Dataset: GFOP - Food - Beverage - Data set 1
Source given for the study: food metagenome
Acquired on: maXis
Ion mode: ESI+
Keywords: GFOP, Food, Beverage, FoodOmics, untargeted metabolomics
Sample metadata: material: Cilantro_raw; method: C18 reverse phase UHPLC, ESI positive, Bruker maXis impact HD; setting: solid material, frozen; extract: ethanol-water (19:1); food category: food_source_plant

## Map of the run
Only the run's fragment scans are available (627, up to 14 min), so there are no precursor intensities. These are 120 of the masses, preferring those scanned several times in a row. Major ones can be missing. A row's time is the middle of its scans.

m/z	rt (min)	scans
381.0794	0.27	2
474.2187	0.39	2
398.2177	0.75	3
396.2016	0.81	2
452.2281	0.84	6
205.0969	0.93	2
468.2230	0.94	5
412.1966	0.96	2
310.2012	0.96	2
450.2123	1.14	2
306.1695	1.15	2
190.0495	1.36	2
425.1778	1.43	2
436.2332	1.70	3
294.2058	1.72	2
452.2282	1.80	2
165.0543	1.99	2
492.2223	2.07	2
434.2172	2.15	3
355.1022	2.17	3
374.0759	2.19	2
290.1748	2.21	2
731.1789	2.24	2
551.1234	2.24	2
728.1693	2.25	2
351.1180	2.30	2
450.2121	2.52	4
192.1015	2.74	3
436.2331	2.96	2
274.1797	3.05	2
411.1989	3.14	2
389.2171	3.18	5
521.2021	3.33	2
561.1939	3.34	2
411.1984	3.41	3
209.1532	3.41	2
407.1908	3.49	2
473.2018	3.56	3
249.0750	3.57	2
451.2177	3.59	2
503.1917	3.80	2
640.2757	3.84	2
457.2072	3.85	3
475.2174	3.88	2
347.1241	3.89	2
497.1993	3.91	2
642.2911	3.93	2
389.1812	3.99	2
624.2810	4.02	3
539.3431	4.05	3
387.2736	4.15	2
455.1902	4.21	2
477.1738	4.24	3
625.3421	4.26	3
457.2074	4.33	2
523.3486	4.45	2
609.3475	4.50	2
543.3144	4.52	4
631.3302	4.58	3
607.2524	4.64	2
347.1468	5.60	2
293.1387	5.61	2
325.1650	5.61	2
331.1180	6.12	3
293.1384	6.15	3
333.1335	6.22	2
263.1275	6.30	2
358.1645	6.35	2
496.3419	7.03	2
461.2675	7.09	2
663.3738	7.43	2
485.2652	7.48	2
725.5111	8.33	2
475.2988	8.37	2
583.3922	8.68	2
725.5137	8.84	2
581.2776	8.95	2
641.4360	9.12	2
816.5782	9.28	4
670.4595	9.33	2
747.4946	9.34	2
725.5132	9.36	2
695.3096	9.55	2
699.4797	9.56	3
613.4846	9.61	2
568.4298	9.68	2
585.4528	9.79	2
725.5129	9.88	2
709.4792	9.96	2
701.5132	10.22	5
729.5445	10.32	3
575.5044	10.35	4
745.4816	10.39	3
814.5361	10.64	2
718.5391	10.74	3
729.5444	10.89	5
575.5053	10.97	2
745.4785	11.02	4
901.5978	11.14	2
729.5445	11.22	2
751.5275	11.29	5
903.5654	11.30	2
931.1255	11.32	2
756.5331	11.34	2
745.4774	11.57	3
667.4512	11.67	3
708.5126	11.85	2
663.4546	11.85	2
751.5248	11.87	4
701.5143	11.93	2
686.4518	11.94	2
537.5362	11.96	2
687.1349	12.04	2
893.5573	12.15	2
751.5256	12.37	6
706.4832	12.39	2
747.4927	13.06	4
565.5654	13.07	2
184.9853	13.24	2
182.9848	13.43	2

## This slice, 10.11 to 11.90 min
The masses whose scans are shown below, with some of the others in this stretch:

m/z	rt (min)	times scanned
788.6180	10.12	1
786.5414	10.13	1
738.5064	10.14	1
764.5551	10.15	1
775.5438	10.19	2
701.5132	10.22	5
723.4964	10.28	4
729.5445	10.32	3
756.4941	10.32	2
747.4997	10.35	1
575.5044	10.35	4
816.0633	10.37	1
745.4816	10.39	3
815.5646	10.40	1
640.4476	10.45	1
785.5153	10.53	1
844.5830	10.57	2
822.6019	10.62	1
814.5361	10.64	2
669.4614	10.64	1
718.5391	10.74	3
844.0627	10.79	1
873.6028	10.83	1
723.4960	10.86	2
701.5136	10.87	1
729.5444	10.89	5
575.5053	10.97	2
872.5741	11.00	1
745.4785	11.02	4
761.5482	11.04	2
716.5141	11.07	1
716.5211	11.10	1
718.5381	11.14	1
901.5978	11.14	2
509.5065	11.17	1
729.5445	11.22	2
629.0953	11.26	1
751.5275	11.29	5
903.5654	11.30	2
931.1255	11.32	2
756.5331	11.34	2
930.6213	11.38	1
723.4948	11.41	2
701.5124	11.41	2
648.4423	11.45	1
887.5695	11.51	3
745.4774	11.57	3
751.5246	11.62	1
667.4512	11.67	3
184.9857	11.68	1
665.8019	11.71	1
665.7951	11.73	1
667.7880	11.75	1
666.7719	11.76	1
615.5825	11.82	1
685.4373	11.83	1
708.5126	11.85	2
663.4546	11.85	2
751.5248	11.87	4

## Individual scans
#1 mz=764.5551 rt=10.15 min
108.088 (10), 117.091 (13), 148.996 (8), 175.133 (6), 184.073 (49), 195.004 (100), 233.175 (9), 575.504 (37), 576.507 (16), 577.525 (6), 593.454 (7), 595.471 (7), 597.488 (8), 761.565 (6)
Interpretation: C44H79NO7P+; most likely C44H78NO7P as [M+H]+. No structure assigned. A better scan would help confirm this. (p = 0.73).
Assigned peaks:
- 117.091 C6H13O2+
- 175.133 C9H19O3+
- 184.073 C5H15NO4P+
- 195.004 C5H8O6P+
- 233.175 C12H25O4+
- 575.504 C37H67O4+
- 593.454 C32H66O7P+

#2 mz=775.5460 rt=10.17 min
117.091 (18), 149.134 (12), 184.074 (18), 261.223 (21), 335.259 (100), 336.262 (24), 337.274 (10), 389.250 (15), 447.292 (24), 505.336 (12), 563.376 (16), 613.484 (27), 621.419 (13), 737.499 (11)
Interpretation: C42H80O10P+; most likely C42H79O10P as [M+H]+. No structure assigned. A better scan would help confirm this. (p = 0.85).
Assigned peaks:
- 117.091 C6H13O2+
- 261.223 C18H29O+
- 335.259 C21H35O3+
- 337.274 C21H37O3+

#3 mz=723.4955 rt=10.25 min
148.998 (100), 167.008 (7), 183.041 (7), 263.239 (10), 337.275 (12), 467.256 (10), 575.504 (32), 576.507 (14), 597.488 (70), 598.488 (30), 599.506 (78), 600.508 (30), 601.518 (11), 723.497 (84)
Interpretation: [M+Na]+ of C39H73O8P; a weak lead is CCCCCC=CCC=CCCCCCCCC(=O)OCC(COP(=O)(O)OCC)OC(=O)CCCCCCCCCCCCCCC or something close to it. (p = 0.52). Class: Glycerophospholipids. Another ion of the same compound would help confirm this.
Assigned peaks:
- 167.008 C2H9NaO5P+
- 263.239 C18H31O+
- 337.275 C21H37O3+
- 467.256 C23H41NaO6P+
- 601.518 C37H70NaO4+
- 723.497 precursor

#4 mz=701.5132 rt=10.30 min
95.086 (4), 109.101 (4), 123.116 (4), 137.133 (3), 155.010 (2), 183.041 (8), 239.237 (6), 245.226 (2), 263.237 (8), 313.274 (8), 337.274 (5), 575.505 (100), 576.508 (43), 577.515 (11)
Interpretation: [M+H]+ of C39H73O8P; a weak lead is 1-palmitoyl-2-linoleoyl-glycero-3-phosphoethanol, CCCCCC=CCC=CCCCCCCCC(=O)OC(COC(=O)CCCCCCCCCCCCCCC)COP(=O)(O)OCC or something close to it. (p = 0.56).
Assigned peaks:
- 95.086 C7H11+
- 183.041 C5H12O5P+
- 239.237 C16H31O+
- 263.237 C18H31O+
- 313.274 C19H37O3+
- 337.274 C21H37O3+
- 575.505 C37H67O4+

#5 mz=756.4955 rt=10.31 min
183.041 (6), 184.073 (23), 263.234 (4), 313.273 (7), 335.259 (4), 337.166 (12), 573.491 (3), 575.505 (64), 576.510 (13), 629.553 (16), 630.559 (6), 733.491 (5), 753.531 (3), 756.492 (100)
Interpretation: Likely the lipid PC 36:8 (C44H72NO8P, [M+H-H2O]+). A better scan would help confirm this. (p = 0.73).
Assigned peaks:
- 183.041 C5H12O5P+
- 184.073 C5H15NO4P+
- 263.234 C18H31O+
- 313.273 C19H37O3+
- 335.259 C21H35O3+
- 575.505 C37H67O4+
- 756.492 precursor

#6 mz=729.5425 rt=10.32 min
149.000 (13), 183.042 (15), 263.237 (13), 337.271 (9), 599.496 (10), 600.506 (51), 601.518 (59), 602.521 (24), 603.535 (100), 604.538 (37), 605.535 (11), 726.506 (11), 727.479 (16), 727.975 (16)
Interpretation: [M+H]+ of C41H77O8P; a weak lead is CCCCCC=CCC=CCCCCCCCC(=O)OC(COC(=O)CCCCCCCCCCCCCCCCC)COP(=O)(O)OCC or something close to it. (p = 0.62).
Assigned peaks:
- 149.000 C4H6O4P+
- 183.042 C5H12O5P+
- 263.237 C18H31O+
- 337.271 C21H37O3+
- 601.518 C39H69O4+
- 603.535 C39H71O4+

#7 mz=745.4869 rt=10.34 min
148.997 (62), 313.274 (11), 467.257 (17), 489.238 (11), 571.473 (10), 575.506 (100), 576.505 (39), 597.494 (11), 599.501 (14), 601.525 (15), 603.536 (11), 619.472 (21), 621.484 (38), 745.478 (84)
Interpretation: No formula scored well. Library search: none.

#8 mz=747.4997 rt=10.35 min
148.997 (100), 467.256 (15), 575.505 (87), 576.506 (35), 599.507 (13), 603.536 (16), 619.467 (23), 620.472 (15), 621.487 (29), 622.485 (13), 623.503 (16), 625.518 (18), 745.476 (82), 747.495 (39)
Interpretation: [M+Na]+ of C41H73O8P; a weak lead is CCCCCC=CCC=CCCCCCCCC(=O)OCC(COP(=O)(O)OCC)OC(=O)CCCCCCCC=CCC=CCCCCC or something close to it. (p = 0.52).
Assigned peaks:
- 148.997 C2H7NaO4P+
- 575.505 C37H67O4+
- 599.507 C39H67O4+
- 623.503 C39H68NaO4+
- 625.518 C39H70NaO4+
- 747.495 precursor
Possible structures for C41H73O8P [M+Na]+ (probability):
- CCCCCC=CCC=CCCCCCCCC(=O)OCC(COP(=O)(O)OCC)OC(=O)CCCCCCCC=CCC=CCCCCC: 43%
- none of these: 57%

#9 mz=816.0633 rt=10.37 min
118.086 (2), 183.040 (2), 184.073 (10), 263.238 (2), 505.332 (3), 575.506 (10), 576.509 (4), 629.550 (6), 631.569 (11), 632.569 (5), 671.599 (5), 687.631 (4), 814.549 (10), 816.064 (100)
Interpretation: Fragments with one fitting formula: 118.086 C5H12NO2+. No formula scored well. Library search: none.

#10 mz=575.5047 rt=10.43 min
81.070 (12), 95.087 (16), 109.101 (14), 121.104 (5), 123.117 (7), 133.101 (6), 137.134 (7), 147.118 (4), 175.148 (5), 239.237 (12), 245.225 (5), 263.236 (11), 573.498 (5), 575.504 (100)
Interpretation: C37H67O4+; most likely C37H68O5 as [M+H-H2O]+. No structure assigned. (p = 0.88). Class: Glycerolipids.
Assigned peaks:
- 81.070 C6H9+
- 95.087 C7H11+
- 109.101 C8H13+
- 123.117 C9H15+
- 133.101 C10H13+
- 147.118 C11H15+
- 175.148 C13H19+
- 239.237 C16H31O+
- 245.225 C18H29+
- 263.236 C18H31O+

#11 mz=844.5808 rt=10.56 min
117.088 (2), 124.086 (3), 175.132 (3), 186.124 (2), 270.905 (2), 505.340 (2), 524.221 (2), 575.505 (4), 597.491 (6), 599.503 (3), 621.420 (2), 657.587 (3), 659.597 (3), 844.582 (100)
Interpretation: Tentative composition C49H83NO8P+. A better scan would help confirm this. (p = 0.69).
Assigned peaks:
- 175.132 C9H19O3+
- 505.340 C30H50O4P+
- 575.505 C37H67O4+
- 597.491 C39H65O4+
- 599.503 C39H67O4+
- 659.597 C43H79O4+
- 844.582 precursor

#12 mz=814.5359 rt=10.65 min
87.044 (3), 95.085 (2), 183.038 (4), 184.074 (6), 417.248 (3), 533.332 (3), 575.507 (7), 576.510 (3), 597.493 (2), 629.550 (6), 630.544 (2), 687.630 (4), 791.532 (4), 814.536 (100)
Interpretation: Tentative composition C47H77NO8P+. A better scan would help confirm this.

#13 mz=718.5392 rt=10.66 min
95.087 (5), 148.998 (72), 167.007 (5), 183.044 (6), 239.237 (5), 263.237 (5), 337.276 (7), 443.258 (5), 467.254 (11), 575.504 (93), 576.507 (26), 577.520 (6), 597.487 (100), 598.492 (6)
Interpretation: [M+NH4]+ of C39H73O8P; a weak lead is 1-palmitoyl-2-linoleoyl-glycero-3-phosphoethanol, CCCCCC=CCC=CCCCCCCCC(=O)OC(COC(=O)CCCCCCCCCCCCCCC)COP(=O)(O)OCC or something close to it. (p = 0.69).
Assigned peaks:
- 183.044 C12H7O2+
- 239.237 C16H31O+
- 263.237 C18H31O+
- 575.504 C37H67O4+
- 577.520 C37H69O4+
- 597.487 C32H70O7P+

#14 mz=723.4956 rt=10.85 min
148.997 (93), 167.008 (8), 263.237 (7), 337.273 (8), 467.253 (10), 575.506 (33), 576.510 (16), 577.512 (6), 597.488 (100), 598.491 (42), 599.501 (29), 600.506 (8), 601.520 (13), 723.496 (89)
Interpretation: [M+Na]+ of C39H73O8P; a weak lead is CCCCCC=CCC=CCCCCCCCC(=O)OCC(COP(=O)(O)OCC)OC(=O)CCCCCCCCCCCCCCC or something close to it. (p = 0.53).
Assigned peaks:
- 148.997 C2H7NaO4P+
- 167.008 C2H9NaO5P+
- 263.237 C18H31O+
- 467.253 C23H41NaO6P+
- 575.506 C37H67O4+
- 599.501 C37H68NaO4+
- 601.520 C37H70NaO4+
- 723.496 precursor

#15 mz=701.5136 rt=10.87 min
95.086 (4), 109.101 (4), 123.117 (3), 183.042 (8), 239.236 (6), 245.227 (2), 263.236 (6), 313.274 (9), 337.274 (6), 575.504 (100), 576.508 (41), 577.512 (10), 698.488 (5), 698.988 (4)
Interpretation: [M+H]+ of C39H73O8P; a weak lead is 1-palmitoyl-2-linoleoyl-glycero-3-phosphoethanol, CCCCCC=CCC=CCCCCCCCC(=O)OC(COC(=O)CCCCCCCCCCCCCCC)COP(=O)(O)OCC or something close to it. (p = 0.56).
Assigned peaks:
- 95.086 C7H11+
- 183.042 C5H12O5P+
- 239.236 C16H31O+
- 263.236 C18H31O+
- 313.274 C19H37O3+
- 337.274 C21H37O3+
- 575.504 C37H67O4+

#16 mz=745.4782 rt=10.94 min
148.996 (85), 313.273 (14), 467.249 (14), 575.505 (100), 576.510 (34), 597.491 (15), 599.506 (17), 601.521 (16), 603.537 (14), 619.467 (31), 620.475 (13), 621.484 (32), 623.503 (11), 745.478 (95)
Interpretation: Tentative composition C41H71NaO8P+. A better scan would help confirm this. (p = 0.58).
Assigned peaks:
- 148.996 C2H7NaO4P+
- 313.273 C19H37O3+
- 467.249 C23H41NaO6P+
- 597.491 C39H65O4+
- 599.506 C39H67O4+
- 603.537 C39H71O4+
- 621.484 C39H66NaO4+
- 623.503 C39H68NaO4+
- 745.478 precursor
Possible structures for C41H71O8P [M+Na]+ (probability):
- CCC=CCC=CCC=CCCCCCCCC(=O)OC(COC(=O)CCCCCCCC=CCC=CCCCCC)COP(=O)(O)OCC: 23%
- none of these: 77%

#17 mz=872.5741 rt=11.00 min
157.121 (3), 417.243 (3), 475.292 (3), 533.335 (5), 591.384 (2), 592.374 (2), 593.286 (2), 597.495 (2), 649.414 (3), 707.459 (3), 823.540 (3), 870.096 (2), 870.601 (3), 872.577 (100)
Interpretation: Tentative composition C50H83NO9P+. A better scan would help confirm this. (p = 0.67).
Assigned peaks:
- 157.121 C9H17O2+
- 417.243 C28H33O3+
- 533.335 C31H50O5P+
- 592.374 C33H55NO6P+
- 593.286 C31H46O9P+
- 707.459 C40H68O8P+
- 872.577 precursor

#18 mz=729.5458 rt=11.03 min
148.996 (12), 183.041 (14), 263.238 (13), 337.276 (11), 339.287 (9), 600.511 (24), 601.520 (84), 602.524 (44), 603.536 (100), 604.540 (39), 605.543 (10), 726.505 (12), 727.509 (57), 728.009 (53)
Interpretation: [M+H]+ of C41H77O8P; a weak lead is CCCCCC=CCC=CCCCCCCCC(=O)OC(COC(=O)CCCCCCCCCCCCCCCCC)COP(=O)(O)OCC or something close to it. (p = 0.61).
Assigned peaks:
- 183.041 C5H12O5P+
- 263.238 C18H31O+
- 337.276 C21H37O3+
- 339.287 C21H39O3+
- 601.520 C39H69O4+
- 603.536 C39H71O4+

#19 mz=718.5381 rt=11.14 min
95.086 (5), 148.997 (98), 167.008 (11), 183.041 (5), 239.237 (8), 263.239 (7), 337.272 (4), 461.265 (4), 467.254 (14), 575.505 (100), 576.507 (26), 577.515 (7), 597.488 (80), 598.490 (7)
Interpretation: [M+NH4]+ of C39H73O8P; a weak lead is 1-palmitoyl-2-linoleoyl-glycero-3-phosphoethanol, CCCCCC=CCC=CCCCCCCCC(=O)OC(COC(=O)CCCCCCCCCCCCCCC)COP(=O)(O)OCC or something close to it. (p = 0.70). Class: Glycerophospholipids.
Assigned peaks:
- 95.086 C7H11+
- 183.041 C5H12O5P+
- 239.237 C16H31O+
- 337.272 C21H37O3+
- 461.265 C23H42O7P+
- 575.505 C37H67O4+
- 577.515 C37H69O4+
- 597.488 C32H70O7P+

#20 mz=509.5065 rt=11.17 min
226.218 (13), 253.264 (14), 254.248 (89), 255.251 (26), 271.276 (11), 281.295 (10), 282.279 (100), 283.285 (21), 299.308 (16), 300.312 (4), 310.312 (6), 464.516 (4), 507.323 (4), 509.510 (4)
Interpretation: [M+H]+ of C32H64N2O2; a weak lead is N-[2-(tetradecanoylamino)ethyl]hexadecanamide, CCCCCCCCCCCCCCCC(=O)NCCNC(=O)CCCCCCCCCCCCC or something close to it. (p = 0.50). Class: Fatty Acyls.
Assigned peaks:
- 226.218 C14H28NO+
- 253.264 C16H33N2+
- 254.248 C16H32NO+
- 271.276 C16H35N2O+
- 281.295 C18H37N2+
- 282.279 C18H36NO+
- 299.308 C18H39N2O+
- 310.312 C20H40NO+

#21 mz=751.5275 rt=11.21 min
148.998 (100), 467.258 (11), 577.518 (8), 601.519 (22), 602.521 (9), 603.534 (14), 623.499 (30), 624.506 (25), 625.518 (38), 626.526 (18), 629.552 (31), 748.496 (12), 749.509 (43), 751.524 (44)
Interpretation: C41H77NaO8P+; most likely C41H77O8P as [M+Na]+. No structure assigned. (p = 0.96). Class: Glycerophospholipids.
Assigned peaks:
- 148.998 C2H7NaO4P+
- 629.552 C39H74NaO4+
- 751.524 precursor

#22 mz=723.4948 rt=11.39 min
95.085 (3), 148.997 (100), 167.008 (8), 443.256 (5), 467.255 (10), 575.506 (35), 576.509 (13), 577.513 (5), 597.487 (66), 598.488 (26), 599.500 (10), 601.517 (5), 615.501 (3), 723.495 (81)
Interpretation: [M+Na]+ of C39H73O8P; a weak lead is CCCCCC=CCC=CCCCCCCCC(=O)OCC(COP(=O)(O)OCC)OC(=O)CCCCCCCCCCCCCCC or something close to it. (p = 0.53).
Assigned peaks:
- 148.997 C2H7NaO4P+
- 167.008 C2H9NaO5P+
- 467.255 C23H41NaO6P+
- 575.506 C37H67O4+
- 599.500 C37H68NaO4+
- 601.517 C37H70NaO4+
- 723.495 precursor

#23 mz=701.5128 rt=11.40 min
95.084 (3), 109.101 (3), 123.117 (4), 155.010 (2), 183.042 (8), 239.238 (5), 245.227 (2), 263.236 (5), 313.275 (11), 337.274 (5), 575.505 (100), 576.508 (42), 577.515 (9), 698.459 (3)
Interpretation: [M+H]+ of C39H73O8P; a weak lead is 1-palmitoyl-2-linoleoyl-glycero-3-phosphoethanol, CCCCCC=CCC=CCCCCCCCC(=O)OC(COC(=O)CCCCCCCCCCCCCCC)COP(=O)(O)OCC or something close to it. (p = 0.55).
Assigned peaks:
- 183.042 C5H12O5P+
- 239.238 C16H31O+
- 263.236 C18H31O+
- 313.275 C19H37O3+
- 337.274 C21H37O3+
- 575.505 C37H67O4+

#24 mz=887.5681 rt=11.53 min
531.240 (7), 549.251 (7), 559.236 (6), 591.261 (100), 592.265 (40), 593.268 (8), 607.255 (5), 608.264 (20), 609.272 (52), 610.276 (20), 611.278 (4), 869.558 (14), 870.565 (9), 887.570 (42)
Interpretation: Tentative composition C55H75N4O6+. This spectrum alone may not be enough to confirm it. (p = 0.63).
Assigned peaks:
- 531.240 C33H31N4O3+
- 549.251 C33H33N4O4+
- 559.236 C34H31N4O4+
- 591.261 C35H35N4O5+
- 607.255 C35H35N4O6+
- 609.272 C35H37N4O6+
- 869.558 C55H73N4O5+ (H2O lost)
- 887.570 precursor
Possible structures for C55H74N4O6 [M+H]+ (probability):
- Bacteriochlorophyll B, CC=C1c2cc3[nH]c4c(c3C)C(=O)C(C(=O)OC)c4c3nc(cc4[nH]c(cc(n2)C1C)c(C(C)=O)c4C)C(C)C3CCC(=O)OCC=C(C)CCCC(C)CCCC(C)CCCC(C)C: 10%
- C=Cc1c2[nH]c(c1C)C=C1NC(=C3c4[nH]c(c(C)c4C(=O)C3C(=O)OC)C=c3[nH]c(c(C=O)c3CC)=C2)C(CCC(=O)OCC=C(C)CCCC(C)CCCC(C)CCCC(C)C)C1C: 3%
- none of these: 87%

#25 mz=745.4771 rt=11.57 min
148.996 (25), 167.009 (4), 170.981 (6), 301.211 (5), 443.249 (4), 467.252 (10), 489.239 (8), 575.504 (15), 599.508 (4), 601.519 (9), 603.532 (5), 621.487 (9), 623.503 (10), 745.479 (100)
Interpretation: C41H71NaO8P+; most likely C41H71O8P as [M+Na]+. No structure assigned. A better scan would help confirm this. (p = 0.86).
Assigned peaks:
- 148.996 C2H7NaO4P+
- 170.981 C4H5NaO4P+
- 301.211 C18H30NaO2+
- 443.249 C21H41NaO6P+
- 489.239 C25H39NaO6P+
- 599.508 C39H67O4+
- 603.532 C39H71O4+
- 621.487 C39H66NaO4+
- 623.503 C39H68NaO4+
- 745.479 precursor

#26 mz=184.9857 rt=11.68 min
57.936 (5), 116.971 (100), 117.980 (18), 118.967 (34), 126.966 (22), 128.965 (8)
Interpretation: Likely inorganic or metal-containing ion. (p = 0.80)

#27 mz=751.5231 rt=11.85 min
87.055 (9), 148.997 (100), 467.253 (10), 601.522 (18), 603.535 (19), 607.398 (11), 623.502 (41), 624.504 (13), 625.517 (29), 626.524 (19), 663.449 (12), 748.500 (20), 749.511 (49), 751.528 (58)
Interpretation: C41H77NaO8P+; most likely C41H77O8P as [M+Na]+. No structure assigned. (p = 0.95).
Assigned peaks:
- 148.997 C2H7NaO4P+
- 467.253 C23H41NaO6P+
- 601.522 C39H69O4+
- 751.528 precursor

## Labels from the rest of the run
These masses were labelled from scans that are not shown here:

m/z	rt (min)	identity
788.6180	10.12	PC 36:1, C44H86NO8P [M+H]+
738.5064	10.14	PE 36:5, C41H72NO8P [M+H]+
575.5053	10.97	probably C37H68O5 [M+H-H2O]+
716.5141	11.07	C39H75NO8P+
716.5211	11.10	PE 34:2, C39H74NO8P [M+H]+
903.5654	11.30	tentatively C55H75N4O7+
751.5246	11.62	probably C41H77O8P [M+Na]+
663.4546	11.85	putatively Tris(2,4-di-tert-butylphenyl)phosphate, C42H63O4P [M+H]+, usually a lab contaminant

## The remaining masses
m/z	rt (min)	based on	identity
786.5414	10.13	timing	probably [M+Na]+ of the molecule that gives 764.5551 (C44H78NO7P)
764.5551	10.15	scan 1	probably C44H78NO7P [M+H]+
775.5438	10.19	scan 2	probably C42H79O10P [M+H]+
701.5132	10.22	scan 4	tentatively 1-palmitoyl-2-linoleoyl-glycero-3-phosphoethanol or an isomer, C39H73O8P [M+H]+
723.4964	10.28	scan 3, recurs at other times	tentatively CCCCCC=CCC=CCCCCCCCC(=O)OCC(COP(=O)(O)OCC)OC(=O)CCCCCCCCCCCCCCC or an isomer, C39H73O8P [M+Na]+ (perhaps background, or a peak's tail)
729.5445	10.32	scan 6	tentatively CCCCCC=CCC=CCCCCCCCC(=O)OC(COC(=O)CCCCCCCCCCCCCCCCC)COP(=O)(O)OCC or an isomer, C41H77O8P [M+H]+
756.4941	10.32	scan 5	likely PC 36:8, C44H72NO8P [M+H-H2O]+
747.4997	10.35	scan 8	tentatively CCCCCC=CCC=CCCCCCCCC(=O)OCC(COP(=O)(O)OCC)OC(=O)CCCCCCCC=CCC=CCCCCC or an isomer, C41H73O8P [M+Na]+
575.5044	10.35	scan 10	probably C37H68O5 [M+H-H2O]+
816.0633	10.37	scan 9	not assigned
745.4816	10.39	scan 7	not assigned
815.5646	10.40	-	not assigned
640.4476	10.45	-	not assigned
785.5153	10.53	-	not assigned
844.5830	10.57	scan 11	tentatively C49H83NO8P+
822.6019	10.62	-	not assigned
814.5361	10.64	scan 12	tentatively C47H77NO8P+
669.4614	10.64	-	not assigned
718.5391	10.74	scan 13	tentatively 1-palmitoyl-2-linoleoyl-glycero-3-phosphoethanol or an isomer, C39H73O8P [M+NH4]+
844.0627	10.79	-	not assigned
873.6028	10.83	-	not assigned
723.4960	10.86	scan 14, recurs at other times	tentatively CCCCCC=CCC=CCCCCCCCC(=O)OCC(COP(=O)(O)OCC)OC(=O)CCCCCCCCCCCCCCC or an isomer, C39H73O8P [M+Na]+ (perhaps background, or a peak's tail)
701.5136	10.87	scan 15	tentatively 1-palmitoyl-2-linoleoyl-glycero-3-phosphoethanol or an isomer, C39H73O8P [M+H]+
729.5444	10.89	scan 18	tentatively CCCCCC=CCC=CCCCCCCCC(=O)OC(COC(=O)CCCCCCCCCCCCCCCCC)COP(=O)(O)OCC or an isomer, C41H77O8P [M+H]+
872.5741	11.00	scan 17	tentatively C50H83NO9P+
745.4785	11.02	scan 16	tentatively C41H71NaO8P+
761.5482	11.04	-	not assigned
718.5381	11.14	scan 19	tentatively 1-palmitoyl-2-linoleoyl-glycero-3-phosphoethanol or an isomer, C39H73O8P [M+NH4]+
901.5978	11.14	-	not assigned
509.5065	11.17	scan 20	tentatively N-[2-(tetradecanoylamino)ethyl]hexadecanamide or an isomer, C32H64N2O2 [M+H]+, usually a lab contaminant
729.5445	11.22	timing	probably [M+H]+ of the molecule that gives 751.5275 (C41H77O8P)
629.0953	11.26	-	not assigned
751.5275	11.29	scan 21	probably C41H77O8P [M+Na]+
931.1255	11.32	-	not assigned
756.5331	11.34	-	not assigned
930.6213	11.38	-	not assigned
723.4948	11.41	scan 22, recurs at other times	tentatively CCCCCC=CCC=CCCCCCCCC(=O)OCC(COP(=O)(O)OCC)OC(=O)CCCCCCCCCCCCCCC or an isomer, C39H73O8P [M+Na]+ (perhaps background, or a peak's tail)
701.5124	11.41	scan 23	tentatively 1-palmitoyl-2-linoleoyl-glycero-3-phosphoethanol or an isomer, C39H73O8P [M+H]+
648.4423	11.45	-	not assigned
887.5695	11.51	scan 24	tentatively C55H75N4O6+
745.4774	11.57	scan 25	probably C41H71O8P [M+Na]+
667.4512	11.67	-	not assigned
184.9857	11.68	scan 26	probably an inorganic or metal-containing ion
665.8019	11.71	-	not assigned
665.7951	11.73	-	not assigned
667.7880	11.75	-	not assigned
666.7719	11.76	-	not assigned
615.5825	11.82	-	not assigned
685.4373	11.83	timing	probably [M+Na]+ of the molecule that gives 663.4546 (putatively Tris(2,4-di-tert-butylphenyl)phosphate), usually a lab contaminant
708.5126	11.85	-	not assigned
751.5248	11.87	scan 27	probably C41H77O8P [M+Na]+

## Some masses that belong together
- At 10.15 min, 2 masses probably come from one molecule, C44H78NO7P: 764.5551 [M+H]+ and 786.5414 [M+Na]+.
- At 11.29 min, 2 masses probably come from one molecule, C41H77O8P: 751.5275 [M+Na]+ and 729.5445 [M+H]+.
- At 11.85 min, 2 masses probably come from one molecule, putatively Tris(2,4-di-tert-butylphenyl)phosphate (C42H63O4P), usually a lab contaminant: 663.4546 [M+H]+ and 685.4373 [M+Na]+.